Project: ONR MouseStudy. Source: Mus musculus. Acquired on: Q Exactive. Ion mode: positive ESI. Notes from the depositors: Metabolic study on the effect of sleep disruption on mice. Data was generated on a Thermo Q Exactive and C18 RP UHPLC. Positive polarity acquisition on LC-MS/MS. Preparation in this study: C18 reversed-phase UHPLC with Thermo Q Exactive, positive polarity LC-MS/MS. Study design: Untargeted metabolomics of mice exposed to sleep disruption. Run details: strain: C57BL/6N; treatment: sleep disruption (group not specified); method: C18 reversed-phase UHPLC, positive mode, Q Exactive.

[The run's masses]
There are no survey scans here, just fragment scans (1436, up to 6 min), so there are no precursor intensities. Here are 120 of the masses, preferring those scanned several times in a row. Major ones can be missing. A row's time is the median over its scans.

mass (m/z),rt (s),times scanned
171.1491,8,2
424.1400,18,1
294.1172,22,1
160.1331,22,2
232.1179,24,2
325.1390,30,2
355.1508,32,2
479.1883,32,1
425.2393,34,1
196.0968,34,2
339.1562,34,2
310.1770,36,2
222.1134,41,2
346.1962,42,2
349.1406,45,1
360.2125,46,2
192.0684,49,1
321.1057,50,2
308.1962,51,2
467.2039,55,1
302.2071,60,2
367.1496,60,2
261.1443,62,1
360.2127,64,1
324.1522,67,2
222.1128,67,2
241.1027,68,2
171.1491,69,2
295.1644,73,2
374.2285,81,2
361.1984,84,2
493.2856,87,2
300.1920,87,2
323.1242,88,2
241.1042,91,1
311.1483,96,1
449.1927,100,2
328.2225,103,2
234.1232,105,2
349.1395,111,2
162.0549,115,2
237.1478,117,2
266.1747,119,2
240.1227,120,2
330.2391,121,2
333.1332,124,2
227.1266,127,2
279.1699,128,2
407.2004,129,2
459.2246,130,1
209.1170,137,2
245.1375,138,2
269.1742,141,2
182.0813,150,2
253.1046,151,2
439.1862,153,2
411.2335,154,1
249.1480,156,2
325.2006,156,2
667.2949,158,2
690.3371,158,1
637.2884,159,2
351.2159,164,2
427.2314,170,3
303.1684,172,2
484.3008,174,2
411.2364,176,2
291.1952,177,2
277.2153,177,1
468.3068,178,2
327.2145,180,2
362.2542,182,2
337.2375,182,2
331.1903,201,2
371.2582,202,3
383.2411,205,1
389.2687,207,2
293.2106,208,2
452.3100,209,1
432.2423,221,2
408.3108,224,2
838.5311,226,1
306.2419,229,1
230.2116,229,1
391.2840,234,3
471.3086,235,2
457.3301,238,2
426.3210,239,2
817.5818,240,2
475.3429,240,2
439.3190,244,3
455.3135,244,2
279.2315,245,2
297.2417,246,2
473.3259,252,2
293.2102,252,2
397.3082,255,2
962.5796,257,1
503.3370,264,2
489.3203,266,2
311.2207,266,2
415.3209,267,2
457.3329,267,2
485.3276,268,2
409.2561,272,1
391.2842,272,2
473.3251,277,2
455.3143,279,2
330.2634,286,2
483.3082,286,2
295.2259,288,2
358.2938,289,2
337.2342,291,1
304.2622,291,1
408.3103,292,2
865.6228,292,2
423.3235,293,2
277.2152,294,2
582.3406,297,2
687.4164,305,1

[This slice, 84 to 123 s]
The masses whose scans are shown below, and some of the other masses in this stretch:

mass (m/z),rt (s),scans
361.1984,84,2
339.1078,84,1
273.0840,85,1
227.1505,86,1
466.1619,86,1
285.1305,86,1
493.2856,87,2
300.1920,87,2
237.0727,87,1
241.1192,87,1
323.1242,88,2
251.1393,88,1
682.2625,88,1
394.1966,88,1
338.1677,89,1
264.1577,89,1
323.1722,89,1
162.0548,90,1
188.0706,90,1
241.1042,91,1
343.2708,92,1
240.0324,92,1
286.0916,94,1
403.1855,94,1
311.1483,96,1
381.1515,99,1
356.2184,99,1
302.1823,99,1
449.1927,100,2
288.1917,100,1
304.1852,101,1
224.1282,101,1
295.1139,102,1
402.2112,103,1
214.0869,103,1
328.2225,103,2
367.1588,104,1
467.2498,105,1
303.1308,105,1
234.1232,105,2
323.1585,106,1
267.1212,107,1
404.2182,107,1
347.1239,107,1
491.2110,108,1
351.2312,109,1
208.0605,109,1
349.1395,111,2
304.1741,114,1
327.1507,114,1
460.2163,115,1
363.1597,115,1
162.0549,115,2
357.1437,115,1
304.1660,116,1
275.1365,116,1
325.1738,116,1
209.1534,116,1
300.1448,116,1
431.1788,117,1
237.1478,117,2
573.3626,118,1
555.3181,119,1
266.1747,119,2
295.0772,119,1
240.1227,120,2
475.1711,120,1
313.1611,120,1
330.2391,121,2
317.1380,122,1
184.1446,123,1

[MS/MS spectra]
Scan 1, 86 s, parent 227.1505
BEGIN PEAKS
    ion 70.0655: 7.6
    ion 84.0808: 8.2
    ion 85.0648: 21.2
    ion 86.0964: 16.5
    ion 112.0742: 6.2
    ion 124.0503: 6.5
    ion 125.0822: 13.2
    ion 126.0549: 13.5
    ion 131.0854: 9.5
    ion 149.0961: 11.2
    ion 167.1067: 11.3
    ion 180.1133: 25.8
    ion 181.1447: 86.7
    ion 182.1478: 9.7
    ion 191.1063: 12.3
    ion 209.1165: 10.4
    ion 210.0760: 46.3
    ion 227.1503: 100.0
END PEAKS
Likely formula C10H18N4O2 ([M+H]+, ion C10H19N4O2+). Likely class: Carboxylic acids and derivatives. A better scan would help confirm this.
Peak assignments: 70.0655 C4H8N+ | 84.0808 C5H10N+ | 85.0648 C5H9O+ | 86.0964 C5H12N+ | 124.0503 C5H6N3O+ | 125.0822 C5H9N4+ | 126.0549 C6H8NO2+ | 180.1133 C9H14N3O+ (loss of CH5NO) | 181.1447 C9H17N4+ (loss of CH2O2) | 191.1063 C10H13N3O+• | 209.1165 C10H15N3O2+• | 227.1503 precursor

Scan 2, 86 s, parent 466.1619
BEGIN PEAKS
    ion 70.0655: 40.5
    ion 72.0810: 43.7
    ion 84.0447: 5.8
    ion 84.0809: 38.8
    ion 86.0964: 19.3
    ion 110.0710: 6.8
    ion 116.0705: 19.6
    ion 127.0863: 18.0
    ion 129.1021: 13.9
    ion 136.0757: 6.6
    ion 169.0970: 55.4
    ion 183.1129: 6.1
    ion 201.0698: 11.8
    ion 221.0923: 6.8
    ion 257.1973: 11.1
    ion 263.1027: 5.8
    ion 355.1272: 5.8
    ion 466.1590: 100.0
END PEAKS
Ranked ion formulas (unconfirmed): C24H24N3O7+, score 0.17; C21H25FN3O8+, score 0.14. Fragments with one fitting formula: 136.0757 C8H10NO+, 116.0705 C5H10NO2+, 110.0710 C5H8N3+, 86.0964 C5H12N+, 84.0809 C5H10N+, 84.0447 C4H6NO+, 72.0810 C4H10N+, 70.0655 C4H8N+. Possible markers: 86.0964 (leucine or isoleucine immonium), 84.0809 (lysine or pipecolate immonium), 70.0655 (proline immonium).

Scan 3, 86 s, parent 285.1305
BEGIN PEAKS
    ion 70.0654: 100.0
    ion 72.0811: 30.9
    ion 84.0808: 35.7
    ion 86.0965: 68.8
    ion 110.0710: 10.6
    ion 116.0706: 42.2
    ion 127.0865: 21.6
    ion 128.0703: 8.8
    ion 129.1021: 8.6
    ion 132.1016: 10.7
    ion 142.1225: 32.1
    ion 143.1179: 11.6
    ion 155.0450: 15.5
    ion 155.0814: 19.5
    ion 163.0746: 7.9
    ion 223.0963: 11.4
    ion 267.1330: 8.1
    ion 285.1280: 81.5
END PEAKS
Ranked ion formulas (unconfirmed): C10H17N6O4+, score 0.16. Fragments with one fitting formula: 143.1179 C7H15N2O+, 116.0706 C5H10NO2+, 110.0710 C5H8N3+, 86.0965 C5H12N+, 84.0808 C5H10N+, 72.0811 C4H10N+, 70.0654 C4H8N+. Possible markers: 86.0965 (leucine or isoleucine immonium), 84.0808 (lysine or pipecolate immonium), 70.0654 (proline immonium).

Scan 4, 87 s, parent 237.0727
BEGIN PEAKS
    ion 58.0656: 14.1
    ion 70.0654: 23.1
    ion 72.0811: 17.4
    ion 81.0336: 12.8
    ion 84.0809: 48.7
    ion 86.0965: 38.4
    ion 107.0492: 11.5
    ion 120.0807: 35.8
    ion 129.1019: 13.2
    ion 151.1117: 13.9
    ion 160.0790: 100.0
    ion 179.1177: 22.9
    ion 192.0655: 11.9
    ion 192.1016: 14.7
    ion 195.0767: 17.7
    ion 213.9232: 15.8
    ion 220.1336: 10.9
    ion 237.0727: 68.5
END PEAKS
Ranked ion formulas (unconfirmed): C8H17N2O2S2+, score 0.21. Fragments with one fitting formula: 107.0492 C7H7O+, 81.0336 C5H5O+.

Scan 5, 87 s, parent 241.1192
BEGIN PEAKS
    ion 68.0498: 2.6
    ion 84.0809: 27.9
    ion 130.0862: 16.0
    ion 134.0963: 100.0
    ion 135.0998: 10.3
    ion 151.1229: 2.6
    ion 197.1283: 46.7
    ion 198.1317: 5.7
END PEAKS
Likely formula C11H16N2O4 ([M+H]+, ion C11H17N2O4+). Likely class: Carboxylic acids and derivatives.
Peak assignments: 84.0809 C5H10N+ | 130.0862 C6H12NO2+ | 134.0963 C9H12N+ | 197.1283 C10H17N2O2+ (loss of CO2)
Structure candidates for C11H16N2O4 [M+H]+, most likely first: NC(CCCCn1cccc1C(=O)O)C(=O)O (in silico): 12% | something else: 88%

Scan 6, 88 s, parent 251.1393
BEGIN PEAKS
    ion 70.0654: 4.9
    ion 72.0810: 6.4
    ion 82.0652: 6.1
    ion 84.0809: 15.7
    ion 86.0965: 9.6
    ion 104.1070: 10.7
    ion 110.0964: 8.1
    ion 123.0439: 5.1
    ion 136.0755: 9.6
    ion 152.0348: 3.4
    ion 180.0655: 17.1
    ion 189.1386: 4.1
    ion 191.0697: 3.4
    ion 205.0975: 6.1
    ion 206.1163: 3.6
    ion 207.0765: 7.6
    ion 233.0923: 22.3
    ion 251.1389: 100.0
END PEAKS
Likely formula C13H18N2O3 ([M+H]+, ion C13H19N2O3+). Likely class: Carboxylic acids and derivatives. A better scan would help confirm this.
Peak assignments: 70.0654 C4H8N+ | 72.0810 C4H10N+ | 82.0652 C5H8N+ | 84.0809 C5H10N+ | 86.0965 C5H12N+ | 104.1070 C5H14NO+ | 110.0964 C7H12N+ | 123.0439 C7H7O2+ | 136.0755 C8H10NO+ | 152.0348 C7H6NO3+ (loss of C6H13N) | 180.0655 C9H10NO3+ (loss of C4H9N) | 189.1386 C12H17N2+ (loss of CH2O3) | 191.0697 C11H11O3+ (loss of C2H8N2) | 205.0975 C11H13N2O2+ (loss of C2H6O) | 207.0765 C10H11N2O3+ (loss of C3H8) | 251.1389 precursor
Structure candidates for C13H18N2O3 [M+H]+, most likely first: 2-(4-aminobutanoylamino)-3-phenylpropanoic acid, NCCCC(=O)NC(Cc1ccccc1)C(=O)O (in silico): 17% | something else: 83%

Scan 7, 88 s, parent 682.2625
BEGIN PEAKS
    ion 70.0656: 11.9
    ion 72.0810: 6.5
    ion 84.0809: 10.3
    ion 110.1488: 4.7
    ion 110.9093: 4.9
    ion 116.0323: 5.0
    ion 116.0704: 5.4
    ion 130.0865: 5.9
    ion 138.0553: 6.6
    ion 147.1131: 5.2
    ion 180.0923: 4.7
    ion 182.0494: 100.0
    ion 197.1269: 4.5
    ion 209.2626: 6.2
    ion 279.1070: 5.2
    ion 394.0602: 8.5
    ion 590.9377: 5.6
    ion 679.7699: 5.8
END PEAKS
Fragments with one fitting formula: 147.1131 C6H15N2O2+, 138.0553 C7H8NO2+, 130.0865 C6H12NO2+, 116.0704 C5H10NO2+, 84.0809 C5H10N+, 72.0810 C4H10N+, 70.0656 C4H8N+.

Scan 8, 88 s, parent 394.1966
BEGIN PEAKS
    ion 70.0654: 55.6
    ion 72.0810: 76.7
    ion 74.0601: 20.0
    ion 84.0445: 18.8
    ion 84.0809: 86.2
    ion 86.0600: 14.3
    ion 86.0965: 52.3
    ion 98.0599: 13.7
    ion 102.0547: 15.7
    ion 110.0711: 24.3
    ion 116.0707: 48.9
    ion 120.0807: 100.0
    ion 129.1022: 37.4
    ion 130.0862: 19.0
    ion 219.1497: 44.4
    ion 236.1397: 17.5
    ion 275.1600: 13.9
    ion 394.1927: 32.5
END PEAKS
Tentative composition C19H28N3O6+. This spectrum alone may not be enough to confirm it.
Peak assignments: 70.0654 C4H8N+ | 72.0810 C4H10N+ | 74.0601 C3H8NO+ | 84.0445 C4H6NO+ | 84.0809 C5H10N+ | 86.0600 C4H8NO+ | 86.0965 C5H12N+ | 98.0599 C5H8NO+ | 102.0547 C4H8NO2+ | 110.0711 C5H8N3+ | 116.0707 C5H10NO2+ | 120.0807 C8H10N+ | 129.1022 C6H13N2O+ | 130.0862 C6H12NO2+ | 219.1497 C13H19N2O+ | 236.1397 C12H18N3O2+ | 275.1600 C12H23N2O5+ | 394.1927 precursor
Structure candidates for C19H27N3O6 [M+H]+, most likely first: Asp-Ile-Phe, CCC(C)C(NC(=O)C(N)CC(=O)O)C(=O)NC(Cc1ccccc1)C(=O)O: 23% | Asp-Leu-Phe, CC(C)CC(NC(=O)C(N)CC(=O)O)C(=O)NC(Cc1ccccc1)C(=O)O: 3% | something else: 74%

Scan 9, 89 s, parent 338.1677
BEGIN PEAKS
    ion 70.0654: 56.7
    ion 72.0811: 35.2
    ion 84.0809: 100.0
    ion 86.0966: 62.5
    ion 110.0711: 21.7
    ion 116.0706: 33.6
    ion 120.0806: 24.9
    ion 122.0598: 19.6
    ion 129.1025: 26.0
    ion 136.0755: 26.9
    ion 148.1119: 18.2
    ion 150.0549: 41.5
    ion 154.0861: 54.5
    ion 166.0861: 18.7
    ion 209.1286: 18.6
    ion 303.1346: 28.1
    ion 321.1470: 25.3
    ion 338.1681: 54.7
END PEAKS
Likely formula C14H25N3O5 ([M+Na]+, ion C14H25N3NaO5+). This ion alone may not settle the call.
Peak assignments: 70.0654 C4H8N+ | 72.0811 C4H10N+ | 84.0809 C5H10N+ | 86.0966 C5H12N+ | 110.0711 C5H8N3+ | 116.0706 C5H10NO2+ | 120.0806 C8H10N+ | 122.0598 C7H8NO+ | 129.1025 C6H13N2O+ | 136.0755 C8H10NO+ | 148.1119 C10H14N+ | 150.0549 C8H8NO2+ | 154.0861 C8H12NO2+ | 166.0861 C9H12NO2+ | 209.1286 C11H17N2O2+ | 338.1681 precursor

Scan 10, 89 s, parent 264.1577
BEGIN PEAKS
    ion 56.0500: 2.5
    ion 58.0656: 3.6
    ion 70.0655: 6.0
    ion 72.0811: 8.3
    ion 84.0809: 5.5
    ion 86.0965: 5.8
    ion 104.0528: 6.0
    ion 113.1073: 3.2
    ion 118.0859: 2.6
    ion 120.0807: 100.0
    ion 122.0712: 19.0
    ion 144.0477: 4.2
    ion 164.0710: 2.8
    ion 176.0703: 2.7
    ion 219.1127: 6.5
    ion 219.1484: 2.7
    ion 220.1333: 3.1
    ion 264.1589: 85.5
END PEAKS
Tentative composition C15H22NO3+.
Peak assignments: 70.0655 C4H8N+ | 72.0811 C4H10N+ | 84.0809 C5H10N+ | 86.0965 C5H12N+ | 120.0807 C8H10N+ | 264.1589 precursor

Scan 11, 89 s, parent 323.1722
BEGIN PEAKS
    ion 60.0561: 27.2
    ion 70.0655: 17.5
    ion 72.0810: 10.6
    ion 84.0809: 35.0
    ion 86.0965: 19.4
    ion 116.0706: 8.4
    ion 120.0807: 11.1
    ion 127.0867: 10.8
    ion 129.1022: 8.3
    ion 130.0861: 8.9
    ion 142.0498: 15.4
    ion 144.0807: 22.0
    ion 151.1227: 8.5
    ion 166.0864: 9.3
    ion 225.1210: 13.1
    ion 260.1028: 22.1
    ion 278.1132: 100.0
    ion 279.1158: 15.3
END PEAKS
Fragments with one fitting formula: 151.1227 C9H15N2+, 144.0807 C10H10N+, 142.0498 C6H8NO3+, 127.0867 C6H11N2O+, 120.0807 C8H10N+, 116.0706 C5H10NO2+, 86.0965 C5H12N+, 84.0809 C5H10N+, 72.0810 C4H10N+, 70.0655 C4H8N+. Possible markers: 86.0965 (leucine or isoleucine immonium), 84.0809 (lysine or pipecolate immonium), 70.0655 (proline immonium).

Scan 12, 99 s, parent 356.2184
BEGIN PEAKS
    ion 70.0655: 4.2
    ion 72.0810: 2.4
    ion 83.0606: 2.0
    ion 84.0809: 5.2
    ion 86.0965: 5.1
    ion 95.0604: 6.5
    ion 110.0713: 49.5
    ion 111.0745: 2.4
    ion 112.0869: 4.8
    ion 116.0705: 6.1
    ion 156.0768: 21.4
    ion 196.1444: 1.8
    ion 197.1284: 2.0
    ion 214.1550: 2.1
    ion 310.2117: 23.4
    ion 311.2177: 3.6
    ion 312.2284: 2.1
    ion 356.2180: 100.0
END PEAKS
Level 3: related to the [M+H]+ ion of C10:0 N-Acyl Histidine, CCCCCCCCCC(=O)NC(Cc1c[nH]cn1)C(=O)O, with +CH2O2 (+46.0055 Da). That gives C17H29N3O5 ([M+H]+). The link is tentative.
Peak assignments: 83.0606 C4H7N2+ | 95.0604 C5H7N2+ | 110.0713 C5H8N3+ | 156.0768 C6H10N3O2+ | 310.2117 C16H28N3O3+ (loss of CH2O2) | 356.2180 precursor

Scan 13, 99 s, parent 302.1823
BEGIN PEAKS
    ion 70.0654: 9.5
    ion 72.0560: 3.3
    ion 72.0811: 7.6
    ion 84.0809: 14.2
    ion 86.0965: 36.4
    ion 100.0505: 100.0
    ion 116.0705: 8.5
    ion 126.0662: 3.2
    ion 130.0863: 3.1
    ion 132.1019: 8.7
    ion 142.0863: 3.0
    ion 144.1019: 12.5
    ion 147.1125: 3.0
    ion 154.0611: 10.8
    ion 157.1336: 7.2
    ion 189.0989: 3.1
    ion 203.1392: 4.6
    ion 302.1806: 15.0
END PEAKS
Level 4: C12H23N5O4 | [M+H]+.
Peak assignments: 70.0654 C4H8N+ | 72.0811 C4H10N+ | 84.0809 C5H10N+ | 86.0965 C5H12N+ | 100.0505 C3H6N3O+ | 116.0705 C5H10NO2+ | 132.1019 C6H14NO2+ | 144.1019 C7H14NO2+ | 154.0611 C6H8N3O2+ | 157.1336 C8H17N2O+ | 203.1392 C9H19N2O3+ (loss of C3H5N3O) | 302.1806 precursor

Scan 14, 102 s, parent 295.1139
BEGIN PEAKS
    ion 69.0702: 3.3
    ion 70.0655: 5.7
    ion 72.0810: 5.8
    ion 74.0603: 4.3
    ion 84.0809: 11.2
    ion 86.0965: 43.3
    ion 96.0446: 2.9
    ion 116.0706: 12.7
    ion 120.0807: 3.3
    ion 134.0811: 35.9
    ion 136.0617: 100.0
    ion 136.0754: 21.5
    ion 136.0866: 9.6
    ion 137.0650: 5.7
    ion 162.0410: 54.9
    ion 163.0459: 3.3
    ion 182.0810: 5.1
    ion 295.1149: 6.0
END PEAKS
Likely formula C11H14N6O4 ([M+H]+, ion C11H15N6O4+).
Peak assignments: 70.0655 C4H8N+ | 72.0810 C4H10N+ | 74.0603 C3H8NO+ | 84.0809 C5H10N+ | 86.0965 C5H12N+ | 116.0706 C5H10NO2+ | 134.0811 C5H12NO3+ | 136.0617 C5H6N5+ | 136.0754 C8H10NO+ | 136.0866 C7H10N3+ | 162.0410 C6H4N5O+ | 295.1149 precursor
Structure candidates for C11H14N6O4 [M+H]+, most likely first: COC(=O)C(NC(=O)Nc1ncnc2nc[nH]c12)C(C)O (in silico): 21% | something else: 79%

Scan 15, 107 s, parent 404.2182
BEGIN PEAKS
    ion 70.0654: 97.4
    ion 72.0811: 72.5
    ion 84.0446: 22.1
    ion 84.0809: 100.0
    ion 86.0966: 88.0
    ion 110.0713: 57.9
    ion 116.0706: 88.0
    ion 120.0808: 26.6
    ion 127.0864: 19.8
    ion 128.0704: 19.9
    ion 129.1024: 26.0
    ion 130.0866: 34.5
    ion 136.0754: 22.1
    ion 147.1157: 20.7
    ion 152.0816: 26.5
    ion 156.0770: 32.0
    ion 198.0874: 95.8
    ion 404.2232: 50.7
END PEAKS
Ranked ion formulas (unconfirmed): C21H30N3O5+, score 0.48. Fragments with one fitting formula: 152.0816 C7H10N3O+, 130.0866 C6H12NO2+, 129.1024 C6H13N2O+, 120.0808 C8H10N+, 116.0706 C5H10NO2+, 86.0966 C5H12N+, 84.0809 C5H10N+, 84.0446 C4H6NO+, 72.0811 C4H10N+, 70.0654 C4H8N+. Possible markers: 120.0808 (phenylalanine immonium), 86.0966 (leucine or isoleucine immonium), 84.0809 (lysine or pipecolate immonium).

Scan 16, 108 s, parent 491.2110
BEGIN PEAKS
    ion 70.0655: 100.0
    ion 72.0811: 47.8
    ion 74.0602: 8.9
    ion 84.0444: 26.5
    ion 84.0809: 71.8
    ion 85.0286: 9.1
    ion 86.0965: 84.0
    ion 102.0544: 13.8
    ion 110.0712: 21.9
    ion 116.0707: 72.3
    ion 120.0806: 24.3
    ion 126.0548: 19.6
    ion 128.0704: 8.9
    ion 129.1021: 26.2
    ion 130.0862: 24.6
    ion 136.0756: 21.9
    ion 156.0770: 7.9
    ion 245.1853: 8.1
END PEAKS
Fragments with one fitting formula: 130.0862 C6H12NO2+, 120.0806 C8H10N+, 116.0707 C5H10NO2+, 110.0712 C5H8N3+, 102.0544 C4H8NO2+, 86.0965 C5H12N+, 85.0286 C4H5O2+, 84.0809 C5H10N+, 84.0444 C4H6NO+, 74.0602 C3H8NO+, 72.0811 C4H10N+, 70.0655 C4H8N+. Possible markers: 120.0806 (phenylalanine immonium), 110.0712 (histidine immonium), 86.0965 (leucine or isoleucine immonium).

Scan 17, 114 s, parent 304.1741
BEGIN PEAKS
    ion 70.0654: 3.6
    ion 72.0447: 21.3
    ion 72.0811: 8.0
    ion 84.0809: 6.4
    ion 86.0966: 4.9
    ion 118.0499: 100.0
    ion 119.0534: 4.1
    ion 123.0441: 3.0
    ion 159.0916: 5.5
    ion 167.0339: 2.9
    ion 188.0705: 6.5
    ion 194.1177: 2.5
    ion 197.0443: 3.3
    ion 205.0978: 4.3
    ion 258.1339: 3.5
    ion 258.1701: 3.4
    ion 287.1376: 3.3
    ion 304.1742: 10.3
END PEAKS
Tentative composition C14H26NO6+.
Peak assignments: 72.0447 C3H6NO+ | 72.0811 C4H10N+ | 84.0809 C5H10N+ | 86.0966 C5H12N+ | 118.0499 C4H8NO3+ | 188.0705 C11H10NO2+ | 304.1742 precursor
Structure candidates for C14H25NO6 [M+H]+, most likely first: CC(C)(C)OC(=O)CN(CC(=O)O)CC(=O)OC(C)(C)C: 23% | something else: 77%

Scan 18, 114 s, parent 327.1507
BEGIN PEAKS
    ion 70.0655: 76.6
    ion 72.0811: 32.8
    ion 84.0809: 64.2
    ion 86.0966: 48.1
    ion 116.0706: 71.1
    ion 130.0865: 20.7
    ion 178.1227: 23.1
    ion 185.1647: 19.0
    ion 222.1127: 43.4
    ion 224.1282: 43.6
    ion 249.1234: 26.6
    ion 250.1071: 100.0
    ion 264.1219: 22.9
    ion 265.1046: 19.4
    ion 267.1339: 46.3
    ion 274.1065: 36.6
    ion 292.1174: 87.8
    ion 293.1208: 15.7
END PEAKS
Fragments with one fitting formula: 130.0865 C6H12NO2+, 116.0706 C5H10NO2+, 86.0966 C5H12N+, 84.0809 C5H10N+, 72.0811 C4H10N+, 70.0655 C4H8N+. Possible markers: 86.0966 (leucine or isoleucine immonium), 84.0809 (lysine or pipecolate immonium), 70.0655 (proline immonium).

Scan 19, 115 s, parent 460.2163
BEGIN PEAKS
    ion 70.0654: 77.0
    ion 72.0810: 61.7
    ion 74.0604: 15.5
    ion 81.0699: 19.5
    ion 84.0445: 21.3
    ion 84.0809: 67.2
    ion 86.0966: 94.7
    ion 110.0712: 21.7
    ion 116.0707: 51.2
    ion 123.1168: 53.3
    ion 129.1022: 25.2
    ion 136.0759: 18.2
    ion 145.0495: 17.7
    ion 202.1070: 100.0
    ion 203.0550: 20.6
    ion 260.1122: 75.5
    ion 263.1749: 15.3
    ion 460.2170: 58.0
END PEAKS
Tentative composition C21H34NO10+.
Peak assignments: 70.0654 C4H8N+ | 72.0810 C4H10N+ | 74.0604 C3H8NO+ | 81.0699 C6H9+ | 84.0445 C4H6NO+ | 84.0809 C5H10N+ | 86.0966 C5H12N+ | 116.0707 C5H10NO2+ | 123.1168 C9H15+ | 136.0759 C8H10NO+ | 145.0495 C6H9O4+ | 202.1070 C9H16NO4+ | 203.0550 C8H11O6+ | 260.1122 C11H18NO6+ | 460.2170 precursor

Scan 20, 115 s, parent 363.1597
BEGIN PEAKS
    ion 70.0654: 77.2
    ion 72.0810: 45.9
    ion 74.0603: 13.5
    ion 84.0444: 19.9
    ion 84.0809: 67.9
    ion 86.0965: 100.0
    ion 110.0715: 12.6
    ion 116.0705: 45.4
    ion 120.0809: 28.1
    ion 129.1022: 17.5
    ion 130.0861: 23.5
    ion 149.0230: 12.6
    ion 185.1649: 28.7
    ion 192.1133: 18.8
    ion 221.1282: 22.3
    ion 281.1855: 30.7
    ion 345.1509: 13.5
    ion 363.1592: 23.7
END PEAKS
Ranked ion formulas (unconfirmed): C16H23N6O2S+, score 0.39. Fragments with one fitting formula: 129.1022 C6H13N2O+, 120.0809 C8H10N+, 116.0705 C5H10NO2+, 86.0965 C5H12N+, 84.0809 C5H10N+, 84.0444 C4H6NO+, 74.0603 C3H8NO+, 72.0810 C4H10N+, 70.0654 C4H8N+. Possible markers: 120.0809 (phenylalanine immonium), 86.0965 (leucine or isoleucine immonium), 84.0809 (lysine or pipecolate immonium).

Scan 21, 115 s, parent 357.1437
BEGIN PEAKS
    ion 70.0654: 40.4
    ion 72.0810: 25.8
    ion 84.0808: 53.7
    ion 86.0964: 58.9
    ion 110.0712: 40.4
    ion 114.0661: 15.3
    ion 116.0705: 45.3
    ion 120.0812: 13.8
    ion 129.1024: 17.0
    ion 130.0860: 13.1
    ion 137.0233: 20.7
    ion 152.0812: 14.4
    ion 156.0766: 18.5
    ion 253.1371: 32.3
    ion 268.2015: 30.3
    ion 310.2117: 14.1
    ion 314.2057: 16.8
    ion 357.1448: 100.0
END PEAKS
Tentative composition C19H21N2O5+. This spectrum alone may not be enough to confirm it.
Peak assignments: 70.0654 C4H8N+ | 72.0810 C4H10N+ | 84.0808 C5H10N+ | 86.0964 C5H12N+ | 116.0705 C5H10NO2+ | 120.0812 C8H10N+ | 129.1024 C6H13N2O+ | 130.0860 C6H12NO2+ | 137.0233 C7H5O3+ | 357.1448 precursor
Structure candidates for C19H20N2O5 [M+H]+, most likely first: COc1cc(CNC(Cc2c[nH]c3ccc(O)cc23)C(=O)O)ccc1O: 30% | something else: 70%

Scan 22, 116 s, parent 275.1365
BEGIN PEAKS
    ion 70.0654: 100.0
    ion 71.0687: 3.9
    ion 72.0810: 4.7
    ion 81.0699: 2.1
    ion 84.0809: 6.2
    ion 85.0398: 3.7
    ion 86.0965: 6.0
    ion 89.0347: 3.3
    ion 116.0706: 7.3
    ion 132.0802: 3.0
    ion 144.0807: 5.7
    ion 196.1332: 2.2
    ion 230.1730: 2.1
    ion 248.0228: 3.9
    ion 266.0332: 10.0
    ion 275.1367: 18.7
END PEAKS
Fragments with one fitting formula: 116.0706 C5H10NO2+, 86.0965 C5H12N+, 84.0809 C5H10N+, 70.0654 C4H8N+. Possible markers: 70.0654 (proline immonium).

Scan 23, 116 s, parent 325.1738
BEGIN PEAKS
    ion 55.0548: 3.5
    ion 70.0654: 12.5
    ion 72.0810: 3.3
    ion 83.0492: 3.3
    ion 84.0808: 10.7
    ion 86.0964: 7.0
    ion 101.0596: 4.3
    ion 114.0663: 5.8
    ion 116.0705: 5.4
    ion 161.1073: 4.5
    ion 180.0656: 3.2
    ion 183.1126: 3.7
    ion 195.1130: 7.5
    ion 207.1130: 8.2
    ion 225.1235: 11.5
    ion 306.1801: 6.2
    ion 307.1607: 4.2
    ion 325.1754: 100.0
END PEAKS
Tentative composition C16H25N2O5+. A better scan would help confirm this.
Peak assignments: 55.0548 C4H7+ | 70.0654 C4H8N+ | 72.0810 C4H10N+ | 83.0492 C5H7O+ | 84.0808 C5H10N+ | 86.0964 C5H12N+ | 101.0596 C5H9O2+ | 116.0705 C5H10NO2+ | 161.1073 C10H13N2+ | 180.0656 C9H10NO3+ | 183.1126 C9H15N2O2+ | 195.1130 C10H15N2O2+ | 207.1130 C11H15N2O2+ | 225.1235 C11H17N2O3+ | 325.1754 precursor

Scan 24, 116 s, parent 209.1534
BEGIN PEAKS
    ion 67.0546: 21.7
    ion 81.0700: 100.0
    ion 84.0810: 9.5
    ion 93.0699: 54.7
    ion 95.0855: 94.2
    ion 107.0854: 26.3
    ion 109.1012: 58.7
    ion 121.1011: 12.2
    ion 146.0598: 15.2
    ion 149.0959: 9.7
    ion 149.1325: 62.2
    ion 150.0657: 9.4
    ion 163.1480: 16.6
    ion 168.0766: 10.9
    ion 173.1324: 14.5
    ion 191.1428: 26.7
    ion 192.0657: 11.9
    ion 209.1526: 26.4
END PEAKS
Composition C13H21O2+; not identified further.
Peak assignments: 67.0546 C5H7+ | 81.0700 C6H9+ | 93.0699 C7H9+ | 95.0855 C7H11+ | 107.0854 C8H11+ | 109.1012 C8H13+ | 149.0959 C10H13O+ (loss of C3H8O) | 149.1325 C11H17+ (loss of C2H4O2) | 163.1480 C12H19+ (loss of CH2O2) | 173.1324 C13H17+ (loss of 2 H2O) | 191.1428 C13H19O+ (loss of H2O) | 209.1526 precursor

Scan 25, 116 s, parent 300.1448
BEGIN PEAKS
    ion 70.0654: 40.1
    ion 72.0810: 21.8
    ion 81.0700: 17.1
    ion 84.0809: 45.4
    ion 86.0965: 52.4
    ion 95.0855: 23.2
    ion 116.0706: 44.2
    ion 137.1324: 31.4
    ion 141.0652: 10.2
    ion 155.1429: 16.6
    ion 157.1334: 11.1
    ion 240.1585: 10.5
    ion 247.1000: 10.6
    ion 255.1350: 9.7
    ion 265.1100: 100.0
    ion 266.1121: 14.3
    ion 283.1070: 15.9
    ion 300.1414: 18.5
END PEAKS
Tentative composition C14H22NO6+. This ion alone may not settle the call.
Peak assignments: 70.0654 C4H8N+ | 72.0810 C4H10N+ | 81.0700 C6H9+ | 84.0809 C5H10N+ | 86.0965 C5H12N+ | 95.0855 C7H11+ | 116.0706 C5H10NO2+ | 137.1324 C10H17+ | 155.1429 C10H19O+ | 300.1414 precursor

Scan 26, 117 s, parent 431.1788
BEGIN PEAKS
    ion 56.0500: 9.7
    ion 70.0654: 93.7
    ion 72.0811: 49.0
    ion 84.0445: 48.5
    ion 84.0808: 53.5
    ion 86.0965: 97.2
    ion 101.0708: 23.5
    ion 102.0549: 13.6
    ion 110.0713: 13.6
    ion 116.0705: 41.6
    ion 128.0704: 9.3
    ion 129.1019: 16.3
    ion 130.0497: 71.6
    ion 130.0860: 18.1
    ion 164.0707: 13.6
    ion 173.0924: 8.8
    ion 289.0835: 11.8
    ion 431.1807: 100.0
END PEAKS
Fragments with one fitting formula: 130.0497 C5H8NO3+, 116.0705 C5H10NO2+, 110.0713 C5H8N3+, 102.0549 C4H8NO2+, 101.0708 C4H9N2O+, 86.0965 C5H12N+, 84.0808 C5H10N+, 84.0445 C4H6NO+, 72.0811 C4H10N+, 70.0654 C4H8N+, 56.0500 C3H6N+. Possible markers: 86.0965 (leucine or isoleucine immonium), 84.0808 (lysine or pipecolate immonium), 84.0445 (glutamate or glutamine fragment).

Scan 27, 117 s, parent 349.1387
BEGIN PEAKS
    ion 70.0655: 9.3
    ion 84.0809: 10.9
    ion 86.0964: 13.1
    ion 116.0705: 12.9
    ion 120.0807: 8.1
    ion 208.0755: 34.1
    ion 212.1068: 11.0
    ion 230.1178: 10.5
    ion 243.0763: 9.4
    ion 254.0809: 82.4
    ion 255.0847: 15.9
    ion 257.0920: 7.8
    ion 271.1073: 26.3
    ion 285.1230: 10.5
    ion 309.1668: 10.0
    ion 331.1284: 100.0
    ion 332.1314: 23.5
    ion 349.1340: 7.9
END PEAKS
Ranked ion formulas (unconfirmed): C17H21N2O6+, score 0.88. The first would be C17H20N2O6 as [M+H]+. If C17H21N2O6+: assigned ions: 331.1284 C17H19N2O5+, 285.1230 C16H17N2O3+, 271.1073 C15H15N2O3+, 257.0920 C14H13N2O3+, 254.0809 C15H12NO3+, 243.0763 C13H11N2O3+, 230.1178 C14H16NO2+, 212.1068 C14H14NO+, 208.0755 C14H10NO+, 120.0807 C8H10N+, 116.0705 C5H10NO2+, 86.0964 C5H12N+, 84.0809 C5H10N+, 70.0655 C4H8N+. Mass differences fit H2O to 331.1284, CH2O2 + H2O to 285.1230.

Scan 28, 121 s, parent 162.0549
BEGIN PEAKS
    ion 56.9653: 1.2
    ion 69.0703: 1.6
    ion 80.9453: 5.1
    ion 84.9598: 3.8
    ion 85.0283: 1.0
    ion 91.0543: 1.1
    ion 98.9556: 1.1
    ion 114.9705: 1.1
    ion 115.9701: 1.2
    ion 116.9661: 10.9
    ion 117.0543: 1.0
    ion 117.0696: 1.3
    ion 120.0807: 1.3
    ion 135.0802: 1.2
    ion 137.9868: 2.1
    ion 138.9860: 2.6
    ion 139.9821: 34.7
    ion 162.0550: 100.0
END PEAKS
Likely magnesium adduct ion: MgC3H12N3OS+.

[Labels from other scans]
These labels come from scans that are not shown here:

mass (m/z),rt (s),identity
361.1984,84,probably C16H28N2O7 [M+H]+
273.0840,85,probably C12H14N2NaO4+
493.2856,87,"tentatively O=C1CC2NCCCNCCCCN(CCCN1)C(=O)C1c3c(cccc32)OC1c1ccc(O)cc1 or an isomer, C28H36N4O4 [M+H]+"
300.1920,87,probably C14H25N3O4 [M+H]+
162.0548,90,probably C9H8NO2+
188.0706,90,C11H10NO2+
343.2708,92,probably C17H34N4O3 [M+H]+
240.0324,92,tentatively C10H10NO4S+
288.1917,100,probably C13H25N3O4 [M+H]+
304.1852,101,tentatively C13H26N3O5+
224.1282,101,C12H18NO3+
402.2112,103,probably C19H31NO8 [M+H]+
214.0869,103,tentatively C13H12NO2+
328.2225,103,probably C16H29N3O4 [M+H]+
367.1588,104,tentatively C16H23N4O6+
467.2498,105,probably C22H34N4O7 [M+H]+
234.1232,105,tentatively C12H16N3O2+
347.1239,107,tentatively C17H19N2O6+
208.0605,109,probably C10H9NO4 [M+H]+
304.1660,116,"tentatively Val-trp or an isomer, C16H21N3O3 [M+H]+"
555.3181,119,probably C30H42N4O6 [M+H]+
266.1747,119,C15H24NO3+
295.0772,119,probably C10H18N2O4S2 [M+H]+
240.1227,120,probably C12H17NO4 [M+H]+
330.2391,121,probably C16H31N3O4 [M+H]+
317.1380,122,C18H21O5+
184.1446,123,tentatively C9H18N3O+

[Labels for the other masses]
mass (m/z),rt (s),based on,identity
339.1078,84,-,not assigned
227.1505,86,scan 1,probably C10H18N4O2 [M+H]+
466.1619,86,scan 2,not assigned
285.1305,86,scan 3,not assigned
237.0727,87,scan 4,not assigned
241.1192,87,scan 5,probably C11H16N2O4 [M+H]+
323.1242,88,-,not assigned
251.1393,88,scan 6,probably C13H18N2O3 [M+H]+
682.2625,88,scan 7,not assigned
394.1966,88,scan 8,tentatively C19H28N3O6+
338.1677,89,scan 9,probably C14H25N3O5 [M+Na]+
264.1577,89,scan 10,tentatively C15H22NO3+
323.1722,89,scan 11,not assigned
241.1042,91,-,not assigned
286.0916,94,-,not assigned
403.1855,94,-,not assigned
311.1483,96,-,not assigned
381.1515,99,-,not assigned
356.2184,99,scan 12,probably C17H29N3O5 [M+H]+
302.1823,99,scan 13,probably C12H23N5O4 [M+H]+
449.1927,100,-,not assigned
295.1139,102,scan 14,probably C11H14N6O4 [M+H]+
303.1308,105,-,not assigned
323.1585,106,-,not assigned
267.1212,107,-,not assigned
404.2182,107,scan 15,not assigned
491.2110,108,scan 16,not assigned
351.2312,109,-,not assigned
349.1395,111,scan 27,not assigned
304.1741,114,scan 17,tentatively C14H26NO6+
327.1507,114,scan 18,not assigned
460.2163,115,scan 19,tentatively C21H34NO10+
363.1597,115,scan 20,not assigned
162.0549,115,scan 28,probably a magnesium adduct ion
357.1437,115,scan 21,tentatively C19H21N2O5+
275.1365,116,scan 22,not assigned
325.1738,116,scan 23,tentatively C16H25N2O5+
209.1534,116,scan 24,C13H21O2+
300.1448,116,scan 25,tentatively C14H22NO6+
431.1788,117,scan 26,not assigned
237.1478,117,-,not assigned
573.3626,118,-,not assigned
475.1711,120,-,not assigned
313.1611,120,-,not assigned